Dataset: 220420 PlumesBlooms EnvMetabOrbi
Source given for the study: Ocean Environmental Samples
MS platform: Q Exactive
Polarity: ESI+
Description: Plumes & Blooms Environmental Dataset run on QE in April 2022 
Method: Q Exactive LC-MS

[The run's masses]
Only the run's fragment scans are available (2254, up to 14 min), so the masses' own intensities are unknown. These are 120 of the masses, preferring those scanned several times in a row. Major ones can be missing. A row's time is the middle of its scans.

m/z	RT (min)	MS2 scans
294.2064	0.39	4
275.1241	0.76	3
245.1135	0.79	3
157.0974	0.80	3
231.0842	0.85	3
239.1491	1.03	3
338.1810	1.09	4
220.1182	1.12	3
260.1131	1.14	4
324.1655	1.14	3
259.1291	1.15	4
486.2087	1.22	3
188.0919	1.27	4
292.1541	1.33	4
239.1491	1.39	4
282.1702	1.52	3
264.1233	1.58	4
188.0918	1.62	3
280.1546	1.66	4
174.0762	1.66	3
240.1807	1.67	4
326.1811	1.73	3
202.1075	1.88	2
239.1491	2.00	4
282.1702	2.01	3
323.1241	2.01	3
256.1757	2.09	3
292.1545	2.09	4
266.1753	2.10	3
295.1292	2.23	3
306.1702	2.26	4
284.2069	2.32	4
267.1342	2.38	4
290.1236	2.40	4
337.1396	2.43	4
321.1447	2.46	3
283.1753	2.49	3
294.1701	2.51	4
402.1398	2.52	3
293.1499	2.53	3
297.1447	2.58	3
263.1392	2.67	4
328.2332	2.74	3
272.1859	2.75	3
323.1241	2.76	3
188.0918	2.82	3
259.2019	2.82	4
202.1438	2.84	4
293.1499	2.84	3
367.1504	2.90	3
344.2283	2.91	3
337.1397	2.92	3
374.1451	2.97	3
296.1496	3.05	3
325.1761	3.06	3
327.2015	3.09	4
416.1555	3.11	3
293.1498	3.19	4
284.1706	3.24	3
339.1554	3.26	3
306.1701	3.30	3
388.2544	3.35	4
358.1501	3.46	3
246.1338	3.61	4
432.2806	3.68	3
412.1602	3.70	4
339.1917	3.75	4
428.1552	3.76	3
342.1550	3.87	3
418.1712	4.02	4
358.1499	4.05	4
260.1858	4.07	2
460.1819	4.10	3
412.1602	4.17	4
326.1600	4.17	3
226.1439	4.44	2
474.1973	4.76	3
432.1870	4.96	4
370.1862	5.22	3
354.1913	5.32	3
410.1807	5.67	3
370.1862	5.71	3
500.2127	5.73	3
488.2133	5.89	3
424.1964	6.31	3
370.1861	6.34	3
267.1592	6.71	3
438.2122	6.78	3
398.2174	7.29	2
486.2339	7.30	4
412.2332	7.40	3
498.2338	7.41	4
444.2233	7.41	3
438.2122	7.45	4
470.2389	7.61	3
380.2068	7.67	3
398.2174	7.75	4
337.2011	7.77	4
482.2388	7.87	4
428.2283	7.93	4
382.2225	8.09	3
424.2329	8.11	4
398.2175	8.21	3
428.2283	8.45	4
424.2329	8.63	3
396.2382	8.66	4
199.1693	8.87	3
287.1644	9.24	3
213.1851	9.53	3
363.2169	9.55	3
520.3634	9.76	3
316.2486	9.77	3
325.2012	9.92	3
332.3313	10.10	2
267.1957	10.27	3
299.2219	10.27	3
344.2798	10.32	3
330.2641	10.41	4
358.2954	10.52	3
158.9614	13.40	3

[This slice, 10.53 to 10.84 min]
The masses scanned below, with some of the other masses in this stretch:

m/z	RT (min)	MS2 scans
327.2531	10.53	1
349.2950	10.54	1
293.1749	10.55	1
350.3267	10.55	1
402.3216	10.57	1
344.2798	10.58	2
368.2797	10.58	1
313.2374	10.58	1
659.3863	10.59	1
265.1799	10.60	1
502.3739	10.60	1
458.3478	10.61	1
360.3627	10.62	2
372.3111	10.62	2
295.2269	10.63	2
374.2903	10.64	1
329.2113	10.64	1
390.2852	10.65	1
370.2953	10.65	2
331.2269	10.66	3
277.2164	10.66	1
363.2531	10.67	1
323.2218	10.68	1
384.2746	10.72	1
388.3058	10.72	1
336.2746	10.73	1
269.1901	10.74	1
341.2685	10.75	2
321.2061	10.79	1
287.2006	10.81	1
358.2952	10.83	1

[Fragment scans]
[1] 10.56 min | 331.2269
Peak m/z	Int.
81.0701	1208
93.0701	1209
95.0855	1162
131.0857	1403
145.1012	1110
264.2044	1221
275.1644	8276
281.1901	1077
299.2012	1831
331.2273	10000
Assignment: Composition C21H31O3+; not identified further.
Peak formulas, by exact mass:
  81.0701 C6H9+
  93.0701 C7H9+
  95.0855 C7H11+
  131.0857 C10H11+
  145.1012 C11H13+
  275.1644 C17H23O3+
  281.1901 C20H25O+
  299.2012 C20H27O2+
  331.2273 C21H31O3+ (precursor)

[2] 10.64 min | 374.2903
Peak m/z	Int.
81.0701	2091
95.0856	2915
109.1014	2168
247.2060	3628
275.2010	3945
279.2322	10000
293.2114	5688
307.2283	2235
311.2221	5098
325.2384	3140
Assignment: Ion C20H40NO5+, likely [M+NH4]+ of C20H36O5; structure open.
Peak formulas, by exact mass:
  81.0701 C6H9+
  95.0856 C7H11+
  109.1014 C8H13+
  247.2060 C17H27O+
  275.2010 C18H27O2+
  279.2322 C18H31O2+
  293.2114 C18H29O3+
  311.2221 C18H31O4+
  325.2384 C19H33O4+

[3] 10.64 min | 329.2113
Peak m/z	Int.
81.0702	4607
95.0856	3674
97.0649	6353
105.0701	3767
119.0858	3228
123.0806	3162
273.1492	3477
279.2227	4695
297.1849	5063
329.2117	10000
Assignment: Composition C21H29O3+; not identified further.
Peak formulas, by exact mass:
  81.0702 C6H9+
  95.0856 C7H11+
  97.0649 C6H9O+
  105.0701 C8H9+
  119.0858 C9H11+
  123.0806 C8H11O+
  273.1492 C17H21O3+
  297.1849 C20H25O2+
  329.2117 C21H29O3+ (precursor)

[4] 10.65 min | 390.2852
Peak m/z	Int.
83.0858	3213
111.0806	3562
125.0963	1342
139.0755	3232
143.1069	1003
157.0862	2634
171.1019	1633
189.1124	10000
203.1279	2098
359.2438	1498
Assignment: Ion C20H40NO6+, likely [M+NH4]+ of C20H36O6; structure open.
Peak formulas, by exact mass:
  83.0858 C6H11+
  111.0806 C7H11O+
  125.0963 C8H13O+
  139.0755 C8H11O2+
  143.1069 C8H15O2+
  157.0862 C8H13O3+
  171.1019 C9H15O3+
  189.1124 C9H17O4+
  203.1279 C10H19O4+
  359.2438 C19H35O6+

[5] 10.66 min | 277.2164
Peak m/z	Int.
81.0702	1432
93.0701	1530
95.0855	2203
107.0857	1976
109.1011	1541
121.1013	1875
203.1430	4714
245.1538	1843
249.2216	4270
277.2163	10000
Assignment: Composition C18H29O2+; not identified further.
Peak formulas, by exact mass:
  81.0702 C6H9+
  93.0701 C7H9+
  95.0855 C7H11+
  107.0857 C8H11+
  109.1011 C8H13+
  121.1013 C9H13+
  203.1430 C14H19O+
  249.2216 C17H29O+
  277.2163 C18H29O2+ (precursor)

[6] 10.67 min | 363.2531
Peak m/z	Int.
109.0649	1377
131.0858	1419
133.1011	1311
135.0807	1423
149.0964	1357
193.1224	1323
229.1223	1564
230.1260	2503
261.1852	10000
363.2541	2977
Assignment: Composition C22H35O4+; not identified further.
Peak formulas, by exact mass:
  109.0649 C7H9O+
  131.0858 C10H11+
  133.1011 C10H13+
  135.0807 C9H11O+
  149.0964 C10H13O+
  193.1224 C12H17O2+
  261.1852 C17H25O2+
  363.2541 C22H35O4+ (precursor)

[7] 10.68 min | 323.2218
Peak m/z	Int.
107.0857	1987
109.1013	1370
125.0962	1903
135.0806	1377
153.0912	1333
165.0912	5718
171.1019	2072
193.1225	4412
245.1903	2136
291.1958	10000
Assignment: Ion C19H31O4+, likely [M+H]+ of C19H30O4; structure open.
Peak formulas, by exact mass:
  107.0857 C8H11+
  109.1013 C8H13+
  125.0962 C8H13O+
  135.0806 C9H11O+
  153.0912 C9H13O2+
  165.0912 C10H13O2+
  171.1019 C9H15O3+
  193.1225 C12H17O2+
  245.1903 C17H25O+
  291.1958 C18H27O3+

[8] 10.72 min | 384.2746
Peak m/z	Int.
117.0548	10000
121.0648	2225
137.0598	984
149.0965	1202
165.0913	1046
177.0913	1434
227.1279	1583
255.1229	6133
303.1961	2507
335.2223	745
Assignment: Composition C21H38NO5+; not identified further.
Peak formulas, by exact mass:
  117.0548 C5H9O3+
  121.0648 C8H9O+
  137.0598 C8H9O2+
  149.0965 C10H13O+
  165.0913 C10H13O2+
  177.0913 C11H13O2+
  227.1279 C12H19O4+
  255.1229 C13H19O5+
  303.1961 C19H27O3+
  335.2223 C20H31O4+

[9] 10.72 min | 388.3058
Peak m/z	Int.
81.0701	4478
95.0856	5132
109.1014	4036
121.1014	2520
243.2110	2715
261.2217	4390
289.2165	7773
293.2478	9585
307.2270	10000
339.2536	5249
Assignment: Composition C21H42NO5+; not identified further.
Peak formulas, by exact mass:
  81.0701 C6H9+
  95.0856 C7H11+
  109.1014 C8H13+
  121.1014 C9H13+
  243.2110 C18H27+
  261.2217 C18H29O+
  289.2165 C19H29O2+
  293.2478 C19H33O2+
  307.2270 C19H31O3+
  339.2536 C20H35O4+

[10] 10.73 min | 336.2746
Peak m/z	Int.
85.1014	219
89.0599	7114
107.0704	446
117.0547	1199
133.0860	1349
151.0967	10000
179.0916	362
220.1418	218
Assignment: Composition C17H38NO5+; not identified further. Class: Carboxylic acids and derivatives.
Peak formulas, by exact mass:
  107.0704 C4H11O3+
  117.0547 C5H9O3+
  151.0967 C6H15O4+

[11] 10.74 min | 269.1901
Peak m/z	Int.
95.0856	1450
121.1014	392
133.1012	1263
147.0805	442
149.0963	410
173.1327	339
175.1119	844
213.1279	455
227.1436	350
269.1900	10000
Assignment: Composition C19H25O+; not identified further.
Peak formulas, by exact mass:
  95.0856 C7H11+
  121.1014 C9H13+
  133.1012 C10H13+
  147.0805 C10H11O+
  149.0963 C10H13O+
  173.1327 C13H17+
  175.1119 C12H15O+
  213.1279 C15H17O+
  227.1436 C16H19O+
  269.1900 C19H25O+ (precursor)

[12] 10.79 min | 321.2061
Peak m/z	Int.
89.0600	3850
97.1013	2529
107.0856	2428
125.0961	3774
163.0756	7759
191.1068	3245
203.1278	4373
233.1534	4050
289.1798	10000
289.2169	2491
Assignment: Ion C19H29O4+, likely [M+H]+ of C19H28O4; structure open.
Peak formulas, by exact mass:
  97.1013 C7H13+
  107.0856 C8H11+
  125.0961 C8H13O+
  163.0756 C10H11O2+
  191.1068 C12H15O2+
  203.1278 C10H19O4+
  233.1534 C15H21O2+
  289.1798 C18H25O3+

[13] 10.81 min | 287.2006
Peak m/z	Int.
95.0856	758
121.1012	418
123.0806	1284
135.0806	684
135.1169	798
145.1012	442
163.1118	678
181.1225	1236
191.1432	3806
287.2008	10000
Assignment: Composition C19H27O2+; not identified further.
Peak formulas, by exact mass:
  95.0856 C7H11+
  121.1012 C9H13+
  123.0806 C8H11O+
  135.0806 C9H11O+
  135.1169 C10H15+
  145.1012 C11H13+
  163.1118 C11H15O+
  181.1225 C11H17O2+
  191.1432 C13H19O+
  287.2008 C19H27O2+ (precursor)

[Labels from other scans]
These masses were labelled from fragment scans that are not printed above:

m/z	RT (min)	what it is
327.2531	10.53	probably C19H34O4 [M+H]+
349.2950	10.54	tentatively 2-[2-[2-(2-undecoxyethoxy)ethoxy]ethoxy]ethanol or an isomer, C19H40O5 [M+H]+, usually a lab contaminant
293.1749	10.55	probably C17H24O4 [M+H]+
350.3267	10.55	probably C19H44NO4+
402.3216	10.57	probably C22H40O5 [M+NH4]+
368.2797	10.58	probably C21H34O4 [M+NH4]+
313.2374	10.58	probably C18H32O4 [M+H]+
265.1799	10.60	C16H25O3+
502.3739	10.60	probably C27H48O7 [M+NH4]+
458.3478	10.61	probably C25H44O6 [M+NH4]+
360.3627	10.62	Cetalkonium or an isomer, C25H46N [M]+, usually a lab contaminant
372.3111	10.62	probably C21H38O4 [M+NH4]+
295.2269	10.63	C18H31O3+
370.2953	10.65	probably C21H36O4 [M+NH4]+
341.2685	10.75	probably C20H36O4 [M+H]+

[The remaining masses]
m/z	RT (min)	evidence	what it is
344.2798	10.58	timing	probably [M+NH4]+ of the molecule that gives 327.2531 (C19H34O4)
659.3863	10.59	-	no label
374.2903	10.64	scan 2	probably C20H36O5 [M+NH4]+
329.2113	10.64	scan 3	C21H29O3+
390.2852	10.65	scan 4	probably C20H36O6 [M+NH4]+
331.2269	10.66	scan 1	C21H31O3+
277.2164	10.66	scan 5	C18H29O2+
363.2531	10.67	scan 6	C22H35O4+
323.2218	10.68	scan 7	probably C19H30O4 [M+H]+
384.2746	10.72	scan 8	C21H38NO5+
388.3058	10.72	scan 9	C21H42NO5+
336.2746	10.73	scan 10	C17H38NO5+
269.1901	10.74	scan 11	C19H25O+
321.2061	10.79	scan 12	probably C19H28O4 [M+H]+
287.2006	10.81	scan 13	C19H27O2+
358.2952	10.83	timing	probably [M+NH4]+ of the molecule that gives 341.2685 (C20H36O4)

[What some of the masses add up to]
- At 10.53 min, 2 masses probably come from one molecule, C19H34O4: 327.2531 [M+H]+ and 344.2798 [M+NH4]+.
- At 10.75 min, 2 masses probably come from one molecule, C20H36O4: 341.2685 [M+H]+ and 358.2952 [M+NH4]+.